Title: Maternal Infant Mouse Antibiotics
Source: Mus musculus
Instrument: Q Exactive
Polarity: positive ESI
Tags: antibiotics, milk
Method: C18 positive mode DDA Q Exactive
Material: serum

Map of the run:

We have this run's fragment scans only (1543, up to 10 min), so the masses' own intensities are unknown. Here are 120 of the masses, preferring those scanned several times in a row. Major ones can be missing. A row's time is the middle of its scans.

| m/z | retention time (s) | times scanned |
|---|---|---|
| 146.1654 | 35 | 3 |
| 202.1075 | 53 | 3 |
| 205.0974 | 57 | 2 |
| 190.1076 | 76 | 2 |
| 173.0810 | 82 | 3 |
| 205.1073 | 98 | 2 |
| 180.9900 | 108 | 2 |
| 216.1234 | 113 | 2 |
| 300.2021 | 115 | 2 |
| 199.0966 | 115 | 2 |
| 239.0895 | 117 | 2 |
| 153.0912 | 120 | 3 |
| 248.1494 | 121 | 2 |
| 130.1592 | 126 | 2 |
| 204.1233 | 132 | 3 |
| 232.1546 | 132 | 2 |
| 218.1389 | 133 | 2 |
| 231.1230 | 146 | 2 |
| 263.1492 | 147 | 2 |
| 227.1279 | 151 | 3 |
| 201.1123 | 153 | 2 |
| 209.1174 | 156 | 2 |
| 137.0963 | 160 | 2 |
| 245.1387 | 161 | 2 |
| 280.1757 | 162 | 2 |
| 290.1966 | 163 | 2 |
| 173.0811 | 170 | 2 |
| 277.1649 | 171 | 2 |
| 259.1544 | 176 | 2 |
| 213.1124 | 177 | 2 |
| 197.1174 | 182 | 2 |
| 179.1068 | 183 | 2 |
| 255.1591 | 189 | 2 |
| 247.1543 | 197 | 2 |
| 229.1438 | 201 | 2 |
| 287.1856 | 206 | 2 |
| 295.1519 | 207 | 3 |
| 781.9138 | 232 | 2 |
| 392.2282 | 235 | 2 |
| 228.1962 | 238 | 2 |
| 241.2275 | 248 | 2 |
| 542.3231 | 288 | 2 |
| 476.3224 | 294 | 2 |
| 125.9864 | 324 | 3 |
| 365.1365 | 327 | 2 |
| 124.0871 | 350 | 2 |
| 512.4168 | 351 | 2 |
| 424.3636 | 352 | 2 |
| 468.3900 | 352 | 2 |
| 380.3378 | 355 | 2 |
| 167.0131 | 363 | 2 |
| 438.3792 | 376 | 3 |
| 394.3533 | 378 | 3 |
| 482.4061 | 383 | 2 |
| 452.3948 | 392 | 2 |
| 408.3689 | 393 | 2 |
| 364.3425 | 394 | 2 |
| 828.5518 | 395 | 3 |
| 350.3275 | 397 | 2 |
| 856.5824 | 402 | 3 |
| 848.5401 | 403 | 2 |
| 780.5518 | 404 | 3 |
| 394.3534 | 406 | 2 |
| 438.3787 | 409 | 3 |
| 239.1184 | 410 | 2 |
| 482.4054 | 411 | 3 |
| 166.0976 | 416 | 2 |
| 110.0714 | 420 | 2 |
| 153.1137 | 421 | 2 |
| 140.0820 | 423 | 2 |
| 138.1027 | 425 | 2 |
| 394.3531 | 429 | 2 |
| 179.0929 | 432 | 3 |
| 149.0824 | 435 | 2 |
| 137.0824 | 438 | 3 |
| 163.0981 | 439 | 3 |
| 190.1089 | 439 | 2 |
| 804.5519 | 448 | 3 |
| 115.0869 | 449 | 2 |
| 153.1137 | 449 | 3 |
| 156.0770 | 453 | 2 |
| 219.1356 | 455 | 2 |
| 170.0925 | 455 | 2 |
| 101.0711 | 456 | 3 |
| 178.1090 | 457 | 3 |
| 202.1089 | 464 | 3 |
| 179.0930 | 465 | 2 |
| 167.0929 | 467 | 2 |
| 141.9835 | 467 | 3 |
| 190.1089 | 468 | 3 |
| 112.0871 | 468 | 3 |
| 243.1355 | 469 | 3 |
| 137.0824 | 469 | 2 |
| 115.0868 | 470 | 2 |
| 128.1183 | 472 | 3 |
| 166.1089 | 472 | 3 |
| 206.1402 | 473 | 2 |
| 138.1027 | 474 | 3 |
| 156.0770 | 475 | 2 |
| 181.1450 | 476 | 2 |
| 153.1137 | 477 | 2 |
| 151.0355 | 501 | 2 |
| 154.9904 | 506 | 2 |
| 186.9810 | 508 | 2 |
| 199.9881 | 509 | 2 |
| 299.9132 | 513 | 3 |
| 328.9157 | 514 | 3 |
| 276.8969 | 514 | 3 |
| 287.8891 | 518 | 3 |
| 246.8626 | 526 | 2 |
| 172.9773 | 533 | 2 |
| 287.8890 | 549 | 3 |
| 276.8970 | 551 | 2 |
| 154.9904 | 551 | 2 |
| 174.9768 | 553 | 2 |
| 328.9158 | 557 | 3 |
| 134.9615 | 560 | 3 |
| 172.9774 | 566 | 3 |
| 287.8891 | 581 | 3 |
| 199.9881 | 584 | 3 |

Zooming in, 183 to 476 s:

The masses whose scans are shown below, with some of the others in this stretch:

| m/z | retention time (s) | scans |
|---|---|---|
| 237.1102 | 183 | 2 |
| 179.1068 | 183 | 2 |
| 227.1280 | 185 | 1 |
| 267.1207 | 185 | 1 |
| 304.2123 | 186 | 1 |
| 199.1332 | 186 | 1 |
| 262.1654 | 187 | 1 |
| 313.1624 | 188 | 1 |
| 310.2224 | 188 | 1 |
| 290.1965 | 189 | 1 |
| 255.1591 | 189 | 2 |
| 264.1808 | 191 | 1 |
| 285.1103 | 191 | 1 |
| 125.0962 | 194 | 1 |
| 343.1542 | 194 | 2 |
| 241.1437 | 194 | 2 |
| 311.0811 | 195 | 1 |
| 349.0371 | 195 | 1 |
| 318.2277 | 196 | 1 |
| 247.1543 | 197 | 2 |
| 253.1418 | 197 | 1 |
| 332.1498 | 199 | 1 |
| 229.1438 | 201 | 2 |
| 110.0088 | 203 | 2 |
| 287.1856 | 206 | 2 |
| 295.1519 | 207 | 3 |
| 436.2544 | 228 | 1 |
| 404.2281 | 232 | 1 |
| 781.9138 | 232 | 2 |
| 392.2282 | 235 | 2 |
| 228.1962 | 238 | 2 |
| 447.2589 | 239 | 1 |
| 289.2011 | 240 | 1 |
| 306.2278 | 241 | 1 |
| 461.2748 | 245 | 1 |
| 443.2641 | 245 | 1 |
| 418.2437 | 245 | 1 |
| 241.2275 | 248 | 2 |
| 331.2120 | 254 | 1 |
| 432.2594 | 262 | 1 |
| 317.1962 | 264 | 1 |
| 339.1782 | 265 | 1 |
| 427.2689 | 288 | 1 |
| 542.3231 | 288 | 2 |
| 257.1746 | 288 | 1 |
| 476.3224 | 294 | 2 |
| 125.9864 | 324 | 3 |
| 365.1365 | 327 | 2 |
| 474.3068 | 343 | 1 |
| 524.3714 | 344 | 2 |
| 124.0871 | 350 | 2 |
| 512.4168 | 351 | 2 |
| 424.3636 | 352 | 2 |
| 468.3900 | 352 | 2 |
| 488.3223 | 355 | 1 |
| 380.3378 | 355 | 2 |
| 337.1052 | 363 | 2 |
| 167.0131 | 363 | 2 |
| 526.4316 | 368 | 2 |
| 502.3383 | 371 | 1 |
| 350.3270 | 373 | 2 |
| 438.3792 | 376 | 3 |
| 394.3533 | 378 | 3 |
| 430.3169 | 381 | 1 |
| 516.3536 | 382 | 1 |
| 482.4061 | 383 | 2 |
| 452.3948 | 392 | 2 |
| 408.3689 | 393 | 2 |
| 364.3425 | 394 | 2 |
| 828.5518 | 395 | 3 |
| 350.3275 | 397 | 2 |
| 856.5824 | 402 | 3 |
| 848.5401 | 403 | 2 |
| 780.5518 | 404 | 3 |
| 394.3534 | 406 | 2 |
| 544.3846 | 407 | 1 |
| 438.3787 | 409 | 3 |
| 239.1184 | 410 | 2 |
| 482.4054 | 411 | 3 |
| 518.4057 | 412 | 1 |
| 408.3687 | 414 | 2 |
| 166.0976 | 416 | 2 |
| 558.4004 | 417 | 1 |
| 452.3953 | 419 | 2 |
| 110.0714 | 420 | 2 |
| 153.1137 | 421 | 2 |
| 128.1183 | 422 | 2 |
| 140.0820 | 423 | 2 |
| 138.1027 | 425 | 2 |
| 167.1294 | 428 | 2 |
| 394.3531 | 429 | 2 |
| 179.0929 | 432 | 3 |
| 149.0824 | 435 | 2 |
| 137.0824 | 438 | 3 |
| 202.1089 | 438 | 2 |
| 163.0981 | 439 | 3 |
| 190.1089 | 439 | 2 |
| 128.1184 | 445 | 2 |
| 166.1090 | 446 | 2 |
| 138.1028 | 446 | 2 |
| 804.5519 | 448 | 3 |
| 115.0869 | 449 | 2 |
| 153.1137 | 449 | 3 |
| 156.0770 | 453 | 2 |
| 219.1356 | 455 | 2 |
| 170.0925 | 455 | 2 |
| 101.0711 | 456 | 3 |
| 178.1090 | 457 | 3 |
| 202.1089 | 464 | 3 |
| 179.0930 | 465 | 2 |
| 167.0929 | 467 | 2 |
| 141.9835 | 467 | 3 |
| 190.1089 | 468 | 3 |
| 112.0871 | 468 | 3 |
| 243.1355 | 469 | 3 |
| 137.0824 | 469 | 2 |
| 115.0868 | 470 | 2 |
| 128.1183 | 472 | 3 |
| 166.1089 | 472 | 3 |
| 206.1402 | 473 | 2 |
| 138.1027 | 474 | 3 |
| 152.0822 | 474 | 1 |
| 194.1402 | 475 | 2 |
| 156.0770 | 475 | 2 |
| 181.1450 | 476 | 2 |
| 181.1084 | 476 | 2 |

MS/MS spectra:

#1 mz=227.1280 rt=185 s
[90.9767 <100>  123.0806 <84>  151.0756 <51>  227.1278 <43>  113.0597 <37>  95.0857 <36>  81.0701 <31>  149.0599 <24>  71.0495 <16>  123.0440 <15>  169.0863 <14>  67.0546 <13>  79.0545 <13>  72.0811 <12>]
Likely formula C12H18O4 ([M+H]+, ion C12H19O4+).
Structure candidates for C12H18O4 [M+H]+, most likely first: bis(prop-2-enyl) hexanedioate, C=CCOC(=O)CCCCC(=O)OCC=C, p=10%; something else, p=90%
Fragment ions: m/z 67.0546 C5H7+ (C7H12O4 lost); m/z 71.0495 C4H7O+ (C8H12O3 lost); m/z 79.0545 C6H7+ (C6H12O4 lost); m/z 81.0701 C6H9+ (C6H10O4 lost); m/z 95.0857 C7H11+ (C5H8O4 lost); m/z 113.0597 C6H9O2+ (C6H10O2 lost); m/z 123.0440 C7H7O2+ (C5H12O2 lost); m/z 123.0806 C8H11O+ (C4H8O3 lost); m/z 149.0599 C9H9O2+; m/z 151.0756 C9H11O2+ (C3H8O2 lost); m/z 169.0863 C9H13O3+ (C3H6O lost); m/z 227.1278 precursor

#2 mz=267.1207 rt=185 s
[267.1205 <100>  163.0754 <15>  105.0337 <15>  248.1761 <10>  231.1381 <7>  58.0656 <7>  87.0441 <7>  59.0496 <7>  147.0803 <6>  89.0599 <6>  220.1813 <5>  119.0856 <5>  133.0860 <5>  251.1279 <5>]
Ion formula probably C12H20NaO5+. This ion alone may not settle the call.
Fragment ions: m/z 59.0496 C3H7O+; m/z 87.0441 C4H7O2+ (C8H13NaO3 lost); m/z 89.0599 C4H9O2+ (C8H11NaO3 lost); m/z 105.0337 C7H5O+; m/z 119.0856 C9H11+; m/z 133.0860 C6H13O3+ (C6H7NaO2 lost); m/z 147.0803 C10H11O+; m/z 163.0754 C10H11O2+; m/z 267.1205 precursor

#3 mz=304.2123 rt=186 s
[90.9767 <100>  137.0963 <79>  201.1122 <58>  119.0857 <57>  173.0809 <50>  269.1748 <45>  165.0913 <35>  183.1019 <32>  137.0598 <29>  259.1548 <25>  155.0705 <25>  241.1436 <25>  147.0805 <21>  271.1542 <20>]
Ion formula probably C15H30NO5+. This ion alone may not settle the call.
Fragment ions: m/z 119.0857 C9H11+; m/z 137.0598 C8H9O2+; m/z 137.0963 C9H13O+; m/z 147.0805 C10H11O+; m/z 155.0705 C8H11O3+; m/z 165.0913 C10H13O2+; m/z 173.0809 C8H13O4+ (C7H17NO lost); m/z 201.1122 C10H17O4+ (C5H13NO lost); m/z 241.1436 C13H21O4+; m/z 259.1548 C13H23O5+ (C2H7N lost); m/z 269.1748 C15H25O4+ (H2O + NH3 lost)

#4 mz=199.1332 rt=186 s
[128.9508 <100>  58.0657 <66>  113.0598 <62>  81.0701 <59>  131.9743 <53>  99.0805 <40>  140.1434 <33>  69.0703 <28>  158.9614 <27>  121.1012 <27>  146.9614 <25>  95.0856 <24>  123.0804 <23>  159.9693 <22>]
Composition C11H19O3+; not identified further. This scan alone may not settle the call.

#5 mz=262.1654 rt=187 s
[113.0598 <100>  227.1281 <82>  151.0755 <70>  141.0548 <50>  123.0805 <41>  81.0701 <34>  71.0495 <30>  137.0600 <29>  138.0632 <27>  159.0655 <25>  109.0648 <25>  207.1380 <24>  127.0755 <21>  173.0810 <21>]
Likely formula C12H20O5 ([M+NH4]+, ion C12H24NO5+).
Fragment ions: m/z 71.0495 C4H7O+ (C8H17NO4 lost); m/z 81.0701 C6H9+ (C6H15NO5 lost); m/z 109.0648 C7H9O+; m/z 113.0598 C6H9O2+ (C6H15NO3 lost); m/z 123.0805 C8H11O+; m/z 127.0755 C7H11O2+ (C5H13NO3 lost); m/z 137.0600 C8H9O2+; m/z 141.0548 C7H9O3+; m/z 151.0755 C9H11O2+; m/z 159.0655 C7H11O4+ (C5H13NO lost); m/z 173.0810 C8H13O4+ (C4H11NO lost); m/z 227.1281 C12H19O4+ (H2O + NH3 lost)

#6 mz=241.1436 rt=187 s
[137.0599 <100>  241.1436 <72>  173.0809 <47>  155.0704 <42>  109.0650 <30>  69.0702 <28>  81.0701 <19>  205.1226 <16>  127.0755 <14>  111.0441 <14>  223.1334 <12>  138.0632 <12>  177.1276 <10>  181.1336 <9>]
Composition C13H21O4+; not identified further.
Fragment ions: m/z 69.0702 C5H9+ (C8H12O4 lost); m/z 81.0701 C6H9+ (C7H12O4 lost); m/z 109.0650 C7H9O+ (C6H12O3 lost); m/z 111.0441 C6H7O2+ (C7H14O2 lost); m/z 127.0755 C7H11O2+ (C6H10O2 lost); m/z 137.0599 C8H9O2+ (C5H12O2 lost); m/z 155.0704 C8H11O3+ (C5H10O lost); m/z 173.0809 C8H13O4+ (C5H8 lost); m/z 177.1276 C12H17O+ (CH2O2 + H2O lost); m/z 205.1226 C13H17O2+ (2 H2O lost); m/z 223.1334 C13H19O3+ (H2O lost); m/z 241.1436 precursor

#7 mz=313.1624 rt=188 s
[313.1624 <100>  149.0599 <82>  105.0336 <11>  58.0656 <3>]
Likely formula C14H26O6 ([M+Na]+, ion C14H26NaO6+). This ion alone may not settle the call.
Fragment ions: m/z 105.0336 C7H5O+; m/z 149.0599 C9H9O2+; m/z 313.1624 precursor

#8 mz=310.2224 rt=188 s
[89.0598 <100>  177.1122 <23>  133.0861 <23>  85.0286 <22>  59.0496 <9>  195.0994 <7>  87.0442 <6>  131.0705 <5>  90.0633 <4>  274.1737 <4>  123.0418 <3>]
Composition C14H32NO6+; not identified further.
Fragment ions: m/z 59.0496 C3H7O+; m/z 85.0286 C4H5O2+; m/z 87.0442 C4H7O2+; m/z 89.0598 C4H9O2+; m/z 131.0705 C6H11O3+; m/z 133.0861 C6H13O3+ (C8H19NO3 lost); m/z 177.1122 C8H17O4+ (C6H15NO2 lost)

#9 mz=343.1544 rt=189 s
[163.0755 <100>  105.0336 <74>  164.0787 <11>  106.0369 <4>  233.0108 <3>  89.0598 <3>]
[M+H]+ of C20H22O5; best candidate, uncertain: Di(propylene glycol) dibenzoate, CC(COCC(C)OC(=O)c1ccccc1)OC(=O)c1ccccc1.
Structure candidates for C20H22O5 [M+H]+, most likely first: Di(propylene glycol) dibenzoate, CC(COCC(C)OC(=O)c1ccccc1)OC(=O)c1ccccc1, p=61%; 2-(2-benzoyloxypropoxy)propyl benzoate, CC(COC(=O)c1ccccc1)OCC(C)OC(=O)c1ccccc1, p=11%; 3-(3-benzoyloxypropoxy)propyl benzoate, O=C(OCCCOCCCOC(=O)c1ccccc1)c1ccccc1, p=10%; 2-(1-benzoyloxypropan-2-yloxy)propyl benzoate, CC(COC(=O)c1ccccc1)OC(C)COC(=O)c1ccccc1, p=9%; something else, p=9%
Fragment ions: m/z 105.0336 C7H5O+; m/z 163.0755 C10H11O2+ (C10H12O3 lost)

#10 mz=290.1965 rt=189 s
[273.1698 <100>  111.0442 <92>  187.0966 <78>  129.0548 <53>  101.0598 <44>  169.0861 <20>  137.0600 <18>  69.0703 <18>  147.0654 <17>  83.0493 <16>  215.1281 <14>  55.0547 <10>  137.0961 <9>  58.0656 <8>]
Composition C14H28NO5+; not identified further.
Fragment ions: m/z 55.0547 C4H7+; m/z 69.0703 C5H9+; m/z 83.0493 C5H7O+; m/z 101.0598 C5H9O2+ (C9H19NO3 lost); m/z 111.0442 C6H7O2+; m/z 129.0548 C6H9O3+ (C8H19NO2 lost); m/z 137.0600 C8H9O2+; m/z 137.0961 C9H13O+; m/z 147.0654 C6H11O4+ (C8H17NO lost); m/z 187.0966 C9H15O4+ (C5H13NO lost); m/z 215.1281 C11H19O4+ (C3H9NO lost); m/z 273.1698 C14H25O5+ (NH3 lost)

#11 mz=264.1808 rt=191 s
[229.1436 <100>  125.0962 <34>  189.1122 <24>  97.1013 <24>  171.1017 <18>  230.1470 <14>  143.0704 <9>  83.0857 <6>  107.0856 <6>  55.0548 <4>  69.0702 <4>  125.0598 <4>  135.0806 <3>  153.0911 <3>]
[M+NH4]+ of C12H22O5; a weak lead is 9-(3-hydroxypropoxy)-9-oxononanoic acid, O=C(O)CCCCCCCC(=O)OCCCO or something close to it.
Structure candidates for C12H22O5 [M+NH4]+, most likely first: 9-(3-hydroxypropoxy)-9-oxononanoic acid, O=C(O)CCCCCCCC(=O)OCCCO, p=31%; 9-(2-hydroxypropoxy)-9-oxononanoic acid, CC(O)COC(=O)CCCCCCCC(=O)O, p=19%; something else, p=50%
Fragment ions: m/z 55.0548 C4H7+; m/z 69.0702 C5H9+ (C7H17NO5 lost); m/z 83.0857 C6H11+ (C6H15NO5 lost); m/z 97.1013 C7H13+ (C5H13NO5 lost); m/z 107.0856 C8H11+; m/z 125.0598 C7H9O2+; m/z 125.0962 C8H13O+; m/z 143.0704 C7H11O3+; m/z 171.1017 C9H15O3+; m/z 189.1122 C9H17O4+ (C3H9NO lost); m/z 229.1436 C12H21O4+ (H2O + NH3 lost)

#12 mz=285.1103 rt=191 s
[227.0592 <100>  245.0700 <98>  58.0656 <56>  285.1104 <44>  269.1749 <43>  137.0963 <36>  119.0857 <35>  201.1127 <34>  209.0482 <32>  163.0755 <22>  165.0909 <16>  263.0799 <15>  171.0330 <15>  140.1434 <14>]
Comes out with scan 11, and the two masses fit one molecule, C12H22O5, as [M+NH4]+ there and [M+K]+ here. Going by this scan only: Small ions: 140.1434 C9H18N+, 137.0963 C9H13O+, 119.0857 C9H11+, 58.0656 C3H8N+.

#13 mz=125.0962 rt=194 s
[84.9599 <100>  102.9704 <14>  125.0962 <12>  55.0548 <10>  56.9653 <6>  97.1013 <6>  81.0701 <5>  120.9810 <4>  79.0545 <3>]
Ion formula probably C8H13O+. May be an in-source fragment. Much of the strong signal is not assigned to this ion.

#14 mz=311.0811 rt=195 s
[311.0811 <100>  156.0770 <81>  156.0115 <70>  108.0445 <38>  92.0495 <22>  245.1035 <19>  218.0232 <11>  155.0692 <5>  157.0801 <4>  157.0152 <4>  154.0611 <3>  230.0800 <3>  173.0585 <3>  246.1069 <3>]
Level 2: Sulfadimethoxine | C12H14N4O4S | [M+H]+ | c1cc(N)ccc1S(=O)(=O)Nc1cc(OC)nc(OC)n1 Alternative with the same formula: Sulfadoxine (COc1ncnc(NS(=O)(=O)c2ccc(N)cc2)c1OC).
Fragment ions: m/z 92.0495 C6H6N+; m/z 108.0445 C6H6NO+; m/z 154.0611 C6H8N3O2+ (C6H7NO2S lost); m/z 156.0115 C6H6NO2S+ (C6H9N3O2 lost); m/z 156.0770 C6H10N3O2+ (C6H5NO2S lost); m/z 218.0232 C6H8N3O4S+ (C6H7N lost); m/z 245.1035 C12H13N4O2+ (H2O2S lost); m/z 311.0811 precursor

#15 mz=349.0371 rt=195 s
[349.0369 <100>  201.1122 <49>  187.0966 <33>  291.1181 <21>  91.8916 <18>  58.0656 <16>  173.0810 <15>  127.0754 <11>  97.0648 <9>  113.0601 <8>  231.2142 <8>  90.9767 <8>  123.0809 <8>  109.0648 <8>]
Comes out with scan 14, and together they fit one molecule, C12H14N4O4S, as [M+H]+ there and [M+K]+ here. That would make the ion C12H14KN4O4S+.

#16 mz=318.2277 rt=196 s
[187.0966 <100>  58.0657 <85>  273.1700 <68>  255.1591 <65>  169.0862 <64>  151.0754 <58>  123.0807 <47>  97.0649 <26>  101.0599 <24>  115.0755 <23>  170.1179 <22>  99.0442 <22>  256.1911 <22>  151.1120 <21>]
Ion formula probably C16H32NO5+.
Fragment ions: m/z 97.0649 C6H9O+; m/z 99.0442 C5H7O2+; m/z 101.0599 C5H9O2+; m/z 115.0755 C6H11O2+; m/z 123.0807 C8H11O+; m/z 151.0754 C9H11O2+; m/z 151.1120 C10H15O+; m/z 169.0862 C9H13O3+; m/z 170.1179 C9H16NO2+ (C7H16O3 lost); m/z 187.0966 C9H15O4+ (C7H17NO lost); m/z 255.1591 C14H23O4+; m/z 256.1911 C14H26NO3+ (C2H6O2 lost); m/z 273.1700 C14H25O5+ (C2H7N lost)

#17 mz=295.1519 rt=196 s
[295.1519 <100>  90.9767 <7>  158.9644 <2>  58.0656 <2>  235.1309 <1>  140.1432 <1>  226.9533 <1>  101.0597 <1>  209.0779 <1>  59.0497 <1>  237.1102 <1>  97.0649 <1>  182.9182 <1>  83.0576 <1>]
Composition C14H24NaO5+; not identified further. This ion alone may not settle the call.

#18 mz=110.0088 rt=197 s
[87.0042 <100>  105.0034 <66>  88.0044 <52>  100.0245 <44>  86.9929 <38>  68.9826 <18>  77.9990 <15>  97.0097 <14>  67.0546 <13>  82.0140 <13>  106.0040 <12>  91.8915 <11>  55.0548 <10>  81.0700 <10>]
Reads as magnesium adduct ion (MgC3H4NO2+). This scan alone may not settle the call.

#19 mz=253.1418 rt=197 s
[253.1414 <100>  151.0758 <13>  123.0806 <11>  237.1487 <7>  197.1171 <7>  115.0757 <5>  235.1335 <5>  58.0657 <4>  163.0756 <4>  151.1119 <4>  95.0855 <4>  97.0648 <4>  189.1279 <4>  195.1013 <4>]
Ion formula probably C12H22NaO4+. This spectrum alone may not be enough to confirm it.
Fragment ions: m/z 95.0855 C7H11+ (C5H11NaO4 lost); m/z 97.0648 C6H9O+ (C6H13NaO3 lost); m/z 115.0757 C6H11O2+ (C6H11NaO2 lost); m/z 123.0806 C8H11O+; m/z 151.0758 C9H11O2+; m/z 151.1119 C10H15O+; m/z 197.1171 C11H17O3+; m/z 253.1414 precursor

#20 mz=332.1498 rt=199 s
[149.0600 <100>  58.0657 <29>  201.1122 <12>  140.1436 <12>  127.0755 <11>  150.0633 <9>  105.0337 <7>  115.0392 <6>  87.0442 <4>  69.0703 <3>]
Composition C18H22NO5+; not identified further.
Fragment ions: m/z 105.0337 C7H5O+; m/z 115.0392 C5H7O3+; m/z 127.0755 C7H11O2+; m/z 149.0600 C9H9O2+ (C9H13NO3 lost); m/z 201.1122 C10H17O4+ (C8H5NO lost)

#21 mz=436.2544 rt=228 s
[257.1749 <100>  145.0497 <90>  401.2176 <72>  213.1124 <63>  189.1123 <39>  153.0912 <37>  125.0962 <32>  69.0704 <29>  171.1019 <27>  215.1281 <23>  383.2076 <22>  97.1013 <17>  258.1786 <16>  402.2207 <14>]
Likely formula C20H34O9 ([M+NH4]+, ion C20H38NO9+).
Fragment ions: m/z 69.0704 C5H9+; m/z 97.1013 C7H13+; m/z 125.0962 C8H13O+; m/z 145.0497 C6H9O4+; m/z 153.0912 C9H13O2+; m/z 171.1019 C9H15O3+; m/z 189.1123 C9H17O4+; m/z 213.1124 C11H17O4+; m/z 215.1281 C11H19O4+; m/z 257.1749 C14H25O4+ (C6H13NO5 lost); m/z 383.2076 C20H31O7+ (2 H2O + NH3 lost); m/z 401.2176 C20H33O8+ (H2O + NH3 lost)

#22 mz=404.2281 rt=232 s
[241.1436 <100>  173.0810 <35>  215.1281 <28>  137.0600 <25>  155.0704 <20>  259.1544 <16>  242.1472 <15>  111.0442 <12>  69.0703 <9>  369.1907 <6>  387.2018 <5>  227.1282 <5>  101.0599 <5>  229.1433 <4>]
Likely formula C19H30O8 ([M+NH4]+, ion C19H34NO8+).
Structure candidates for C19H30O8 [M+NH4]+, most likely first: CC1(C)COC(=O)CCCCC(=O)OCCOC(=O)CCCCC(=O)OC1, p=13%; something else, p=87%
Fragment ions: m/z 69.0703 C5H9+; m/z 101.0599 C5H9O2+; m/z 111.0442 C6H7O2+; m/z 137.0600 C8H9O2+; m/z 155.0704 C8H11O3+; m/z 173.0810 C8H13O4+; m/z 215.1281 C11H19O4+ (C8H15NO4 lost); m/z 227.1282 C12H19O4+ (C7H15NO4 lost); m/z 229.1433 C12H21O4+ (C7H13NO4 lost); m/z 241.1436 C13H21O4+ (C6H13NO4 lost); m/z 259.1544 C13H23O5+ (C6H11NO3 lost); m/z 369.1907 C19H29O7+ (H2O + NH3 lost); m/z 387.2018 C19H31O8+ (NH3 lost)

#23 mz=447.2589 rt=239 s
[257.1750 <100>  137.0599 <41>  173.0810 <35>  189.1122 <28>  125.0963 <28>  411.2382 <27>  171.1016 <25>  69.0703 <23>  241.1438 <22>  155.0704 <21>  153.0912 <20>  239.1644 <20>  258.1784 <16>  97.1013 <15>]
Likely formula C22H38O9 ([M+H]+, ion C22H39O9+).
Fragment ions: m/z 69.0703 C5H9+; m/z 97.1013 C7H13+; m/z 125.0963 C8H13O+; m/z 137.0599 C8H9O2+; m/z 153.0912 C9H13O2+; m/z 155.0704 C8H11O3+; m/z 171.1016 C9H15O3+; m/z 173.0810 C8H13O4+; m/z 189.1122 C9H17O4+; m/z 239.1644 C14H23O3+; m/z 241.1438 C13H21O4+; m/z 257.1750 C14H25O4+ (C8H14O5 lost); m/z 411.2382 C22H35O7+ (2 H2O lost)

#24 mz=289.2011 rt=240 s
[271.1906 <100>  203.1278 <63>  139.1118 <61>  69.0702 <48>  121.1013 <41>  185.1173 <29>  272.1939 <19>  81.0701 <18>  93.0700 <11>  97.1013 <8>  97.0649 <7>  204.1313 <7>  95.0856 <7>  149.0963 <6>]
[M+H]+ of C15H28O5; best candidate, uncertain: neopentyl glycol sebacate, CC(C)(CO)COC(=O)CCCCCCCCC(=O)O.
Structure candidates for C15H28O5 [M+H]+, most likely first: neopentyl glycol sebacate, CC(C)(CO)COC(=O)CCCCCCCCC(=O)O, p=51%; 10-(5-hydroxypentoxy)-10-oxodecanoic acid, O=C(O)CCCCCCCCC(=O)OCCCCCO, p=4%; 10-(4-hydroxypentoxy)-10-oxodecanoic acid, CC(O)CCCOC(=O)CCCCCCCCC(=O)O, p=4%; something else, p=41%
Fragment ions: m/z 69.0702 C5H9+; m/z 81.0701 C6H9+; m/z 93.0700 C7H9+; m/z 95.0856 C7H11+ (C8H18O5 lost); m/z 97.0649 C6H9O+ (C9H20O4 lost); m/z 97.1013 C7H13+ (C8H16O5 lost); m/z 121.1013 C9H13+; m/z 139.1118 C9H15O+ (C6H14O4 lost); m/z 149.0963 C10H13O+; m/z 185.1173 C10H17O3+ (C5H12O2 lost); m/z 203.1278 C10H19O4+ (C5H10O lost); m/z 271.1906 C15H27O4+ (H2O lost)

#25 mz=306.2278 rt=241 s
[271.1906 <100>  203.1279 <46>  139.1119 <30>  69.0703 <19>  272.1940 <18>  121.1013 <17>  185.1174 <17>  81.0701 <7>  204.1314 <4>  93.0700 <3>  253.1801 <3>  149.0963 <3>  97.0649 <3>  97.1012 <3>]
Elutes with scan 24, and together they fit one molecule, C15H28O5, as [M+H]+ there and [M+NH4]+ here. So this ion is probably C15H32NO5+.
Structure candidates for C15H28O5 [M+NH4]+, most likely first: neopentyl glycol sebacate, CC(C)(CO)COC(=O)CCCCCCCCC(=O)O, p=44%; something else, p=56%
Fragment ions: m/z 69.0703 C5H9+; m/z 81.0701 C6H9+; m/z 121.1013 C9H13+; m/z 139.1119 C9H15O+; m/z 203.1279 C10H19O4+ (C5H13NO lost); m/z 271.1906 C15H27O4+ (H2O + NH3 lost)

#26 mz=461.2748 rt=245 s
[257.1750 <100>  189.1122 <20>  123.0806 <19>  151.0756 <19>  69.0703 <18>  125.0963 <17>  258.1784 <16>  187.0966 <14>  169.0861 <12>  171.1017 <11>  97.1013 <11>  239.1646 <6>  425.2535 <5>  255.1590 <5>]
Likely formula C23H40O9 ([M+H]+, ion C23H41O9+).
Fragment ions: m/z 69.0703 C5H9+; m/z 97.1013 C7H13+; m/z 123.0806 C8H11O+; m/z 125.0963 C8H13O+; m/z 151.0756 C9H11O2+; m/z 169.0861 C9H13O3+; m/z 171.1017 C9H15O3+; m/z 187.0966 C9H15O4+; m/z 189.1122 C9H17O4+; m/z 239.1646 C14H23O3+; m/z 255.1590 C14H23O4+; m/z 257.1750 C14H25O4+; m/z 425.2535 C23H37O7+ (2 H2O lost)

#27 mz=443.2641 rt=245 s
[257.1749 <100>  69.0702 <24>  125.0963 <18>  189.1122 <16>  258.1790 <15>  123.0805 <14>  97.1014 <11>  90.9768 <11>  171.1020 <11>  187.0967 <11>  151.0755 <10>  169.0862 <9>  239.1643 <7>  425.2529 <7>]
Appears at about the same time as scan 26, and together they fit one molecule, C23H40O9, as [M+H]+ there and [M+H-H2O]+ here. The ion is then C23H39O8+.
Fragment ions: m/z 69.0702 C5H9+; m/z 97.1014 C7H13+; m/z 123.0805 C8H11O+; m/z 125.0963 C8H13O+; m/z 151.0755 C9H11O2+; m/z 169.0862 C9H13O3+; m/z 171.1020 C9H15O3+; m/z 187.0967 C9H15O4+; m/z 189.1122 C9H17O4+; m/z 239.1643 C14H23O3+; m/z 257.1749 C14H25O4+ (C9H14O4 lost); m/z 425.2529 C23H37O7+ (H2O lost)

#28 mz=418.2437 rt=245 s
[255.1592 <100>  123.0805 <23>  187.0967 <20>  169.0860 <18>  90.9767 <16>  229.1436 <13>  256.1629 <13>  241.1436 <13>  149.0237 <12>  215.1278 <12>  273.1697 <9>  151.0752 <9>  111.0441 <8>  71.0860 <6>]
Likely formula C20H32O8 ([M+NH4]+, ion C20H36NO8+).
Fragment ions: m/z 71.0860 C5H11+; m/z 111.0441 C6H7O2+; m/z 123.0805 C8H11O+; m/z 149.0237 C8H5O3+; m/z 151.0752 C9H11O2+; m/z 169.0860 C9H13O3+; m/z 187.0967 C9H15O4+; m/z 215.1278 C11H19O4+; m/z 229.1436 C12H21O4+ (C8H15NO4 lost); m/z 241.1436 C13H21O4+ (C7H15NO4 lost); m/z 255.1592 C14H23O4+ (C6H13NO4 lost); m/z 273.1697 C14H25O5+ (C6H11NO3 lost)

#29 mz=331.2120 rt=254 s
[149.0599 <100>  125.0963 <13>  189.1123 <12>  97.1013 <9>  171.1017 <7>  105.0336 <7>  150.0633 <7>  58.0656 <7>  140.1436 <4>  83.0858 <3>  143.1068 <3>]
Ion formula probably C17H31O6+.
Structure candidates for C17H30O6 [M+H]+, most likely first: O=C(O)CCCCCCCOC(=O)CCCCCCCC(=O)O (in silico), p=10%; something else, p=90%
Fragment ions: m/z 97.1013 C7H13+; m/z 105.0336 C7H5O+; m/z 125.0963 C8H13O+; m/z 149.0599 C9H9O2+; m/z 171.1017 C9H15O3+ (C8H16O3 lost); m/z 189.1123 C9H17O4+ (C8H14O2 lost)

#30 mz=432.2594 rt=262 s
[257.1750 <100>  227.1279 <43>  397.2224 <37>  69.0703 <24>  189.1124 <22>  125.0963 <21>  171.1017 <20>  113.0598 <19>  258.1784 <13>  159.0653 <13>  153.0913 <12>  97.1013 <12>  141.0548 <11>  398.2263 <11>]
Likely formula C21H34O8 ([M+NH4]+, ion C21H38NO8+).
Fragment ions: m/z 69.0703 C5H9+; m/z 97.1013 C7H13+; m/z 113.0598 C6H9O2+; m/z 125.0963 C8H13O+; m/z 141.0548 C7H9O3+; m/z 153.0913 C9H13O2+; m/z 159.0653 C7H11O4+; m/z 171.1017 C9H15O3+; m/z 189.1124 C9H17O4+; m/z 227.1279 C12H19O4+; m/z 257.1750 C14H25O4+ (C7H13NO4 lost); m/z 397.2224 C21H33O7+ (H2O + NH3 lost)

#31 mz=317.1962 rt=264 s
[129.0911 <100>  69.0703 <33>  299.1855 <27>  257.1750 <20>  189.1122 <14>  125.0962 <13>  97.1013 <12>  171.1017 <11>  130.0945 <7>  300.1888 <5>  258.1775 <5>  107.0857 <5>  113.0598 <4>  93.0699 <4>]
Likely formula C16H28O6 ([M+H]+, ion C16H29O6+).
Structure candidates for C16H28O6 [M+H]+, most likely first: CC(=O)OCC(C)(C)COC(=O)CCCCCCCC(=O)O (in silico), p=21%; something else, p=79%
Fragment ions: m/z 69.0703 C5H9+; m/z 97.1013 C7H13+; m/z 107.0857 C8H11+; m/z 113.0598 C6H9O2+; m/z 125.0962 C8H13O+ (C8H16O5 lost); m/z 129.0911 C7H13O2+ (C9H16O4 lost); m/z 171.1017 C9H15O3+ (C7H14O3 lost); m/z 189.1122 C9H17O4+ (C7H12O2 lost); m/z 257.1750 C14H25O4+ (C2H4O2 lost); m/z 299.1855 C16H27O5+ (H2O lost)

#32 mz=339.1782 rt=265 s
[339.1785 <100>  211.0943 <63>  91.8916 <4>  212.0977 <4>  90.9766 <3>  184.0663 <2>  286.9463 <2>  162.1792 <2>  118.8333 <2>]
Elutes with scan 31, and the two masses fit one molecule, C16H28O6, as [M+H]+ there and [M+Na]+ here. So this ion is probably C16H28NaO6+.
Fragment ions: m/z 211.0943 C9H16NaO4+ (C7H12O2 lost); m/z 339.1785 precursor

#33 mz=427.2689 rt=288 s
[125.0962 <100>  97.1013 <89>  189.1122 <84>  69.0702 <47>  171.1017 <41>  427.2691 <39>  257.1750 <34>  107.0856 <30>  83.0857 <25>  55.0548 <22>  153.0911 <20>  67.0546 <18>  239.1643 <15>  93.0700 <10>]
Ion formula probably C23H39O7+.
Fragment ions: m/z 55.0548 C4H7+; m/z 67.0546 C5H7+; m/z 69.0702 C5H9+; m/z 83.0857 C6H11+; m/z 93.0700 C7H9+; m/z 97.1013 C7H13+; m/z 107.0856 C8H11+; m/z 125.0962 C8H13O+; m/z 153.0911 C9H13O2+; m/z 171.1017 C9H15O3+; m/z 189.1122 C9H17O4+; m/z 239.1643 C14H23O3+ (C9H16O4 lost); m/z 257.1750 C14H25O4+ (C9H14O3 lost); m/z 427.2691 precursor

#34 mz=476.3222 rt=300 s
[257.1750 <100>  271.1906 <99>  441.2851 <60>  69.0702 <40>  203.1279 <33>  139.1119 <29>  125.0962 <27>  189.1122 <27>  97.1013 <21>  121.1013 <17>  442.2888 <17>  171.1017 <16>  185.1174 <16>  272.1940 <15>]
Likely formula C24H42O8 ([M+NH4]+, ion C24H46NO8+).
Structure candidates for C24H42O8 [M+NH4]+, most likely first: CC(C)(COC(=O)CCCCCCCCC(=O)O)COC(=O)CCCCCCCC(=O)O (in silico), p=17%; 10-[4-(9-carboxynonanoyloxy)butoxy]-10-oxodecanoic acid, O=C(O)CCCCCCCCC(=O)OCCCCOC(=O)CCCCCCCCC(=O)O, p=4%; something else, p=79%
Fragment ions: m/z 69.0702 C5H9+; m/z 97.1013 C7H13+; m/z 121.1013 C9H13+; m/z 125.0962 C8H13O+; m/z 139.1119 C9H15O+; m/z 171.1017 C9H15O3+; m/z 185.1174 C10H17O3+; m/z 189.1122 C9H17O4+; m/z 203.1279 C10H19O4+; m/z 257.1750 C14H25O4+; m/z 271.1906 C15H27O4+; m/z 441.2851 C24H41O7+ (H2O + NH3 lost)

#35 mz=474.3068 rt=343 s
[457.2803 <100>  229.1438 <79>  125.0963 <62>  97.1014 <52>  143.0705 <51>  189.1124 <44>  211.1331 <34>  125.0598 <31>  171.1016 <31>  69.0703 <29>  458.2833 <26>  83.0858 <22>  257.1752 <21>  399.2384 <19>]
Composition C24H44NO8+; not identified further.
Fragment ions: m/z 69.0703 C5H9+; m/z 83.0858 C6H11+; m/z 97.1014 C7H13+; m/z 125.0598 C7H9O2+; m/z 125.0963 C8H13O+; m/z 143.0705 C7H11O3+; m/z 171.1016 C9H15O3+; m/z 189.1124 C9H17O4+; m/z 211.1331 C12H19O3+; m/z 229.1438 C12H21O4+; m/z 257.1752 C14H25O4+; m/z 399.2384 C21H35O7+ (C3H9NO lost); m/z 457.2803 C24H41O8+ (NH3 lost)

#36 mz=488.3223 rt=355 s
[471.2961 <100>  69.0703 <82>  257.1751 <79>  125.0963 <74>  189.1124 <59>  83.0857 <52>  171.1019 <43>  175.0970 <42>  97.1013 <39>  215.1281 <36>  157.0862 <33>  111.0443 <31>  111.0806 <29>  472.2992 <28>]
Likely formula C25H42O8 ([M+NH4]+, ion C25H46NO8+).
Structure candidates for C25H42O8 [M+NH4]+, most likely first: CC1(C)COC(=O)CCCCCCCC(=O)OCC(C)(C)COC(=O)CCCCC(=O)OC1 (in silico), p=10%; something else, p=90%
Fragment ions: m/z 69.0703 C5H9+; m/z 83.0857 C6H11+; m/z 97.1013 C7H13+; m/z 111.0443 C6H7O2+; m/z 111.0806 C7H11O+; m/z 125.0963 C8H13O+; m/z 157.0862 C8H13O3+; m/z 171.1019 C9H15O3+; m/z 175.0970 C8H15O4+; m/z 189.1124 C9H17O4+; m/z 215.1281 C11H19O4+; m/z 257.1751 C14H25O4+; m/z 471.2961 C25H43O8+ (NH3 lost)

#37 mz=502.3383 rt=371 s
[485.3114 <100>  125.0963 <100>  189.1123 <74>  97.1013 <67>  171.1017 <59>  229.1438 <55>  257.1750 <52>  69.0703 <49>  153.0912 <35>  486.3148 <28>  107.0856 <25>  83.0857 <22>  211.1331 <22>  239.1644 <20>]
Likely formula C26H44O8 ([M+NH4]+, ion C26H48NO8+).
Fragment ions: m/z 69.0703 C5H9+; m/z 83.0857 C6H11+; m/z 97.1013 C7H13+; m/z 107.0856 C8H11+; m/z 125.0963 C8H13O+; m/z 153.0912 C9H13O2+; m/z 171.1017 C9H15O3+; m/z 189.1123 C9H17O4+; m/z 211.1331 C12H19O3+; m/z 229.1438 C12H21O4+; m/z 239.1644 C14H23O3+; m/z 257.1750 C14H25O4+; m/z 485.3114 C26H45O8+ (NH3 lost)

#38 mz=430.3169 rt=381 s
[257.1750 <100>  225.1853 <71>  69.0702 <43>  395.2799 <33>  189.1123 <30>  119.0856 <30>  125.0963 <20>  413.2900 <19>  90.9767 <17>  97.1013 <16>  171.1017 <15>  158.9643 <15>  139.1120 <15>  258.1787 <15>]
Likely formula C23H40O6 ([M+NH4]+, ion C23H44NO6+).
Fragment ions: m/z 69.0702 C5H9+; m/z 97.1013 C7H13+; m/z 119.0856 C9H11+; m/z 125.0963 C8H13O+; m/z 139.1120 C9H15O+; m/z 171.1017 C9H15O3+; m/z 189.1123 C9H17O4+; m/z 225.1853 C14H25O2+; m/z 257.1750 C14H25O4+ (C9H19NO2 lost); m/z 395.2799 C23H39O5+ (H2O + NH3 lost); m/z 413.2900 C23H41O6+ (NH3 lost)

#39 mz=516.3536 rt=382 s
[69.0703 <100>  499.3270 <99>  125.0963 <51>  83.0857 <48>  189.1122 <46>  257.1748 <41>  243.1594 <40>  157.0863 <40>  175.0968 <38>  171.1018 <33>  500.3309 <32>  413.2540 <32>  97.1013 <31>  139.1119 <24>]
Ion formula probably C27H50NO8+.
Fragment ions: m/z 69.0703 C5H9+; m/z 83.0857 C6H11+; m/z 97.1013 C7H13+; m/z 125.0963 C8H13O+; m/z 139.1119 C9H15O+; m/z 157.0863 C8H13O3+; m/z 171.1018 C9H15O3+; m/z 175.0968 C8H15O4+; m/z 189.1122 C9H17O4+; m/z 243.1594 C13H23O4+; m/z 257.1748 C14H25O4+; m/z 413.2540 C22H37O7+ (C5H13NO lost); m/z 499.3270 C27H47O8+ (NH3 lost)

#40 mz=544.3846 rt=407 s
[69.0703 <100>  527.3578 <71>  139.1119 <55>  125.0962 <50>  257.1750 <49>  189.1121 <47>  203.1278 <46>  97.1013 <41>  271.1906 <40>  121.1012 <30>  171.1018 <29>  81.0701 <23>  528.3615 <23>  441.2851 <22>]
Likely formula C29H50O8 ([M+NH4]+, ion C29H54NO8+).
Fragment ions: m/z 69.0703 C5H9+; m/z 81.0701 C6H9+; m/z 97.1013 C7H13+; m/z 121.1012 C9H13+; m/z 125.0962 C8H13O+; m/z 139.1119 C9H15O+; m/z 171.1018 C9H15O3+; m/z 189.1121 C9H17O4+; m/z 203.1278 C10H19O4+; m/z 257.1750 C14H25O4+; m/z 271.1906 C15H27O4+; m/z 441.2851 C24H41O7+ (C5H13NO lost); m/z 527.3578 C29H51O8+ (NH3 lost)

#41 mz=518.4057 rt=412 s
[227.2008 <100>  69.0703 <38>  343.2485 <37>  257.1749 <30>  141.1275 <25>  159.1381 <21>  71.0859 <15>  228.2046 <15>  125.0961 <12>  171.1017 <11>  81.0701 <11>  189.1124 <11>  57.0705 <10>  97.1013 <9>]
Likely formula C28H52O7 ([M+NH4]+, ion C28H56NO7+).
Structure candidates for C28H52O7 [M+NH4]+, most likely first: CCCCCCCCC(=O)OCC(C)(C)COC(=O)CCCCCCCC(=O)OCC(C)(C)CO (in silico), p=15%; something else, p=85%
Fragment ions: m/z 57.0705 C4H9+; m/z 69.0703 C5H9+; m/z 71.0859 C5H11+; m/z 81.0701 C6H9+; m/z 97.1013 C7H13+; m/z 125.0961 C8H13O+; m/z 141.1275 C9H17O+; m/z 159.1381 C9H19O2+; m/z 171.1017 C9H15O3+; m/z 189.1124 C9H17O4+; m/z 227.2008 C14H27O2+; m/z 257.1749 C14H25O4+; m/z 343.2485 C19H35O5+ (C9H21NO2 lost)

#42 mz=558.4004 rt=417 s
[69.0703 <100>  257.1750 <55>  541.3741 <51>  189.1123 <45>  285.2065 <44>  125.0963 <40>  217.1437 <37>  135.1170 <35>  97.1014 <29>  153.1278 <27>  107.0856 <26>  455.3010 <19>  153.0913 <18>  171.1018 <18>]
Likely formula C30H52O8 ([M+NH4]+, ion C30H56NO8+).
Fragment ions: m/z 69.0703 C5H9+; m/z 97.1014 C7H13+; m/z 107.0856 C8H11+; m/z 125.0963 C8H13O+; m/z 135.1170 C10H15+; m/z 153.0913 C9H13O2+; m/z 153.1278 C10H17O+; m/z 171.1018 C9H15O3+; m/z 189.1123 C9H17O4+; m/z 217.1437 C11H21O4+; m/z 257.1750 C14H25O4+; m/z 285.2065 C16H29O4+; m/z 455.3010 C25H43O7+ (C5H13NO lost); m/z 541.3741 C30H53O8+ (NH3 lost)

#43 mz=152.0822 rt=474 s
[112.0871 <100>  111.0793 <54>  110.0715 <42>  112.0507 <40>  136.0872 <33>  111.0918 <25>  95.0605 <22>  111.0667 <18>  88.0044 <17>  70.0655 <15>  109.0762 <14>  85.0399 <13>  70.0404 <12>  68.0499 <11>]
Composition C7H10N3O+; not identified further.
Fragment ions: m/z 68.0499 C4H6N+ (C3H4N2O lost); m/z 70.0655 C4H8N+ (C3H2N2O lost); m/z 85.0399 C3H5N2O+ (C4H5N lost); m/z 95.0605 C5H7N2+ (C2H3NO lost); m/z 109.0762 C6H9N2+ (HNCO lost); m/z 110.0715 C5H8N3+ (C2H2O lost); m/z 112.0507 C4H6N3O+ (C3H4 lost)

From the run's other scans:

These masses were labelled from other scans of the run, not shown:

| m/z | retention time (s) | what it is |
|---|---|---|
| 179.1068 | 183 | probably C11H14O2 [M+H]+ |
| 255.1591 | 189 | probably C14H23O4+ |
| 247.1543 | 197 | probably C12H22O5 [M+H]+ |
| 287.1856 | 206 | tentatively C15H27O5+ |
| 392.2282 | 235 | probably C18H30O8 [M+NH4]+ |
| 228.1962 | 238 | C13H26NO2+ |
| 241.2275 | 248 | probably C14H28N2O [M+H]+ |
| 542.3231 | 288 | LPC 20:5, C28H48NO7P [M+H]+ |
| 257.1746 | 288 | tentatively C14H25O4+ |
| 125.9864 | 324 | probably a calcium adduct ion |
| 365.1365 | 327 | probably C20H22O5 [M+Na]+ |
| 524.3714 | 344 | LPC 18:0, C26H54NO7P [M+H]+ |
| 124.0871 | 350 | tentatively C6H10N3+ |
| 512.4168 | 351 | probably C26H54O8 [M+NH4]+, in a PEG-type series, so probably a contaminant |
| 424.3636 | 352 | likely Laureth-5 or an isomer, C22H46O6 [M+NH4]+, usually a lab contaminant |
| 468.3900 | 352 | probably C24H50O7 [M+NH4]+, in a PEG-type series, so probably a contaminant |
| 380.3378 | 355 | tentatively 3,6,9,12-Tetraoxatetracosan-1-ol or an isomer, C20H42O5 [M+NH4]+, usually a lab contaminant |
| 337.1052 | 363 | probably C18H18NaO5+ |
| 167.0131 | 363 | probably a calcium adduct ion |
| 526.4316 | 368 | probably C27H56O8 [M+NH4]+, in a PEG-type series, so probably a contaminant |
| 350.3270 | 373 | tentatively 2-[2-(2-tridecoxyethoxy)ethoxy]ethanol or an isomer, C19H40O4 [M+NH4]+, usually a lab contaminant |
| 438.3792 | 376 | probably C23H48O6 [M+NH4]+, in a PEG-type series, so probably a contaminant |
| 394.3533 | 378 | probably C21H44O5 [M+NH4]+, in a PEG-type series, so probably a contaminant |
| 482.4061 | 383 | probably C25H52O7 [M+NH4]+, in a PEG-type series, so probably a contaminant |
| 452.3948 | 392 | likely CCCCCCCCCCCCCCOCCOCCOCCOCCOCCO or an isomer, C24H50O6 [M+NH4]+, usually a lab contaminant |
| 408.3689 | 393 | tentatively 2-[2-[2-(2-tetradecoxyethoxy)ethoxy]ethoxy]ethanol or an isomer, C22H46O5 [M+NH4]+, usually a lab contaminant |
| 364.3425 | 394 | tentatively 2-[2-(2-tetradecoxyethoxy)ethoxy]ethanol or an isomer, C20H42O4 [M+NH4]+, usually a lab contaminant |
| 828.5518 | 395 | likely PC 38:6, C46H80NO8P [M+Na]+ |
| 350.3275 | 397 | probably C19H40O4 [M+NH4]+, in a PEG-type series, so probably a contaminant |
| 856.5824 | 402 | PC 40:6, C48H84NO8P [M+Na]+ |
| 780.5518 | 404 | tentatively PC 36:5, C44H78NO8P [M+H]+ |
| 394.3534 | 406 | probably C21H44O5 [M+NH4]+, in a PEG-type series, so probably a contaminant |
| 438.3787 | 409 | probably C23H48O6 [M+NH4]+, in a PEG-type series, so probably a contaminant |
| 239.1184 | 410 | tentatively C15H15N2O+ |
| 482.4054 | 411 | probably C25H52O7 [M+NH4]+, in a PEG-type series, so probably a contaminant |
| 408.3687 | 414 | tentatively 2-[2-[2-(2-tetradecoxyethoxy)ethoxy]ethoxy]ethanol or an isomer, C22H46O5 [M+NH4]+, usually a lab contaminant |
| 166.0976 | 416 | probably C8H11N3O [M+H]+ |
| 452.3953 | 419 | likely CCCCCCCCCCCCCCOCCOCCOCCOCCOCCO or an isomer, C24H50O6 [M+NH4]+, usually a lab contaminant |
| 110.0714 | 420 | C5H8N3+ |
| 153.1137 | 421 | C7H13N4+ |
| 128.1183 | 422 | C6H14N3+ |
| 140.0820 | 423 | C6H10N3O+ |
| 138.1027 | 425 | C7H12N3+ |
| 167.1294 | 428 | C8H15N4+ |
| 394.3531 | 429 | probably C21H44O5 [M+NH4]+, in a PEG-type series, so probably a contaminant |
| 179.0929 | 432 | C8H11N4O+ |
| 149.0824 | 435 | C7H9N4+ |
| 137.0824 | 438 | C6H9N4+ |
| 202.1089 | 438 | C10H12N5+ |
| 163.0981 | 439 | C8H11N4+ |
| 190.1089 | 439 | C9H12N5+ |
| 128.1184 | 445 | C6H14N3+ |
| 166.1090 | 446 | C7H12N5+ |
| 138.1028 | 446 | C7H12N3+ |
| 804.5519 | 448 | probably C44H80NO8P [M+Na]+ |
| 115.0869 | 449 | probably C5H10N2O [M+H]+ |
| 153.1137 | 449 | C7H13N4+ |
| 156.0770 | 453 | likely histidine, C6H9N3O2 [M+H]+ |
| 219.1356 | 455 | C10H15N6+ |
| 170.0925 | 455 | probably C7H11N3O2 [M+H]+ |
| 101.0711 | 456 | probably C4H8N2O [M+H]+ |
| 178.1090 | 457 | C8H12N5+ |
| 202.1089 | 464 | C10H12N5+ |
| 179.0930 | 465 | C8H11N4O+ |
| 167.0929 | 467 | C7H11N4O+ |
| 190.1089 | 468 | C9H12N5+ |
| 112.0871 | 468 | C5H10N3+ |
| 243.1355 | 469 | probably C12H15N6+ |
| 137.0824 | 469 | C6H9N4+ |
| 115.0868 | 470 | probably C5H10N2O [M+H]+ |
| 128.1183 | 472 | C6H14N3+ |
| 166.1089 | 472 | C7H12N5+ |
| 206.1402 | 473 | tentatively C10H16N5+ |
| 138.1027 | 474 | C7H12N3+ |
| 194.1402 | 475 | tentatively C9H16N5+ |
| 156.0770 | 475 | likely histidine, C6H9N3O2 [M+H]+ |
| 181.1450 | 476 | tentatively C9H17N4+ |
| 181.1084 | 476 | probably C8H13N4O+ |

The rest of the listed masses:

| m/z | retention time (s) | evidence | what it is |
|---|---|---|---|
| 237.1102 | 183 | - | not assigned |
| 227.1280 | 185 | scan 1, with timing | probably [M+H-H2O]+ of the molecule that gives 262.1654 (C12H20O5) |
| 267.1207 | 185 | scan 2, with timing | probably [M+Na]+ of the molecule that gives 262.1654 (C12H20O5) |
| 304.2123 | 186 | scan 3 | tentatively C15H30NO5+ |
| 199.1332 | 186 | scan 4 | probably C11H19O3+ |
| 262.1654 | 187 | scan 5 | probably C12H20O5 [M+NH4]+ |
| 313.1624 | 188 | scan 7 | probably C14H26O6 [M+Na]+ |
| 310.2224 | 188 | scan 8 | C14H32NO6+ |
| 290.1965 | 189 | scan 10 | C14H28NO5+ |
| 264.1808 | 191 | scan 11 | tentatively 9-(3-hydroxypropoxy)-9-oxononanoic acid or an isomer, C12H22O5 [M+NH4]+, usually a lab contaminant |
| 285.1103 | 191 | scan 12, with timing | probably [M+K]+ of the molecule that gives 264.1808 (tentatively 9-(3-hydroxypropoxy)-9-oxononanoic acid or an isomer), usually a lab contaminant |
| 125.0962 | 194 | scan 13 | tentatively C8H13O+ (the spectrum may be mixed) |
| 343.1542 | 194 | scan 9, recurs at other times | tentatively Di(propylene glycol) dibenzoate, C20H22O5 [M+H]+, usually a lab contaminant (perhaps background, or a peak's tail) |
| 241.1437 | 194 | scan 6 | C13H21O4+ |
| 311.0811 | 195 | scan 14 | putatively Sulfadimethoxine or an isomer, C12H14N4O4S [M+H]+, often an added standard |
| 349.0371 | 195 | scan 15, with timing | probably [M+K]+ of the molecule that gives 311.0811 (putatively Sulfadimethoxine or an isomer), often an added standard |
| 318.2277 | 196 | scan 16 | tentatively C16H32NO5+ |
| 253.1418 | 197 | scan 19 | tentatively C12H22NaO4+ |
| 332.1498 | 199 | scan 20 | C18H22NO5+ |
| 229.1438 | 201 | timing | probably [M+H-H2O]+ of the molecule that gives 247.1543 (C12H22O5) |
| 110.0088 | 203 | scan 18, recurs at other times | probably a magnesium adduct ion (perhaps background, or a peak's tail) |
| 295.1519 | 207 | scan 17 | probably C14H24NaO5+ |
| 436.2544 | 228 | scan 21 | probably C20H34O9 [M+NH4]+ |
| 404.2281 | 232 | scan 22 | probably C19H30O8 [M+NH4]+ |
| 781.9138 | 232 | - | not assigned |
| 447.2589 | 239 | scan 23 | probably C22H38O9 [M+H]+ |
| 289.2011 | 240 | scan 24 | tentatively neopentyl glycol sebacate, C15H28O5 [M+H]+, usually a lab contaminant |
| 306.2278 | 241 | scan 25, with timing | probably [M+NH4]+ of the molecule that gives 289.2011 (tentatively neopentyl glycol sebacate), usually a lab contaminant |
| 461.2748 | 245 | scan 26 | probably C23H40O9 [M+H]+ |
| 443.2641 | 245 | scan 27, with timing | probably [M+H-H2O]+ of the molecule that gives 461.2748 (C23H40O9) |
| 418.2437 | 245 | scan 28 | probably C20H32O8 [M+NH4]+ |
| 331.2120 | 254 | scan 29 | tentatively C17H31O6+ |
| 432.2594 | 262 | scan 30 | probably C21H34O8 [M+NH4]+ |
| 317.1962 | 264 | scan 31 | probably C16H28O6 [M+H]+ |
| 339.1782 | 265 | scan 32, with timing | probably [M+Na]+ of the molecule that gives 317.1962 (C16H28O6) |
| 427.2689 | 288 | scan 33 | tentatively C23H39O7+ |
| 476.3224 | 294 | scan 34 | probably C24H42O8 [M+NH4]+ |
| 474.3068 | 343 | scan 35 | C24H44NO8+ |
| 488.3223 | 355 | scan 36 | probably C25H42O8 [M+NH4]+ |
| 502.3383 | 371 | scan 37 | probably C26H44O8 [M+NH4]+ |
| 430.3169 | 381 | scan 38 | probably C23H40O6 [M+NH4]+ |
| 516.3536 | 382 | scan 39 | tentatively C27H50NO8+ |
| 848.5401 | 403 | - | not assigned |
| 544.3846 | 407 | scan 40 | probably C29H50O8 [M+NH4]+ |
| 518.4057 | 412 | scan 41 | probably C28H52O7 [M+NH4]+ |
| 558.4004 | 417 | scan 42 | probably C30H52O8 [M+NH4]+ |
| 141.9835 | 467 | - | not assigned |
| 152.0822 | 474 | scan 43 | C7H10N3O+ |

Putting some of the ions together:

- At 187 s, 3 masses probably come from one molecule, C12H20O5: 262.1654 [M+NH4]+, 267.1207 [M+Na]+ and 227.1280 [M+H-H2O]+.
- At 191 s, 2 masses probably come from one molecule, tentatively 9-(3-hydroxypropoxy)-9-oxononanoic acid or an isomer (C12H22O5), usually a lab contaminant: 264.1808 [M+NH4]+ and 285.1103 [M+K]+.
- At 195 s, 2 masses probably come from one molecule, putatively Sulfadimethoxine or an isomer (C12H14N4O4S), often an added standard: 311.0811 [M+H]+ and 349.0371 [M+K]+.
- At 197 s, 2 masses probably come from one molecule, C12H22O5: 247.1543 [M+H]+ and 229.1438 [M+H-H2O]+.
- At 240 s, 2 masses probably come from one molecule, tentatively neopentyl glycol sebacate (C15H28O5), usually a lab contaminant: 289.2011 [M+H]+ and 306.2278 [M+NH4]+.
- At 245 s, 2 masses probably come from one molecule, C23H40O9: 461.2748 [M+H]+ and 443.2641 [M+H-H2O]+.
- At 264 s, 2 masses probably come from one molecule, C16H28O6: 317.1962 [M+H]+ and 339.1782 [M+Na]+.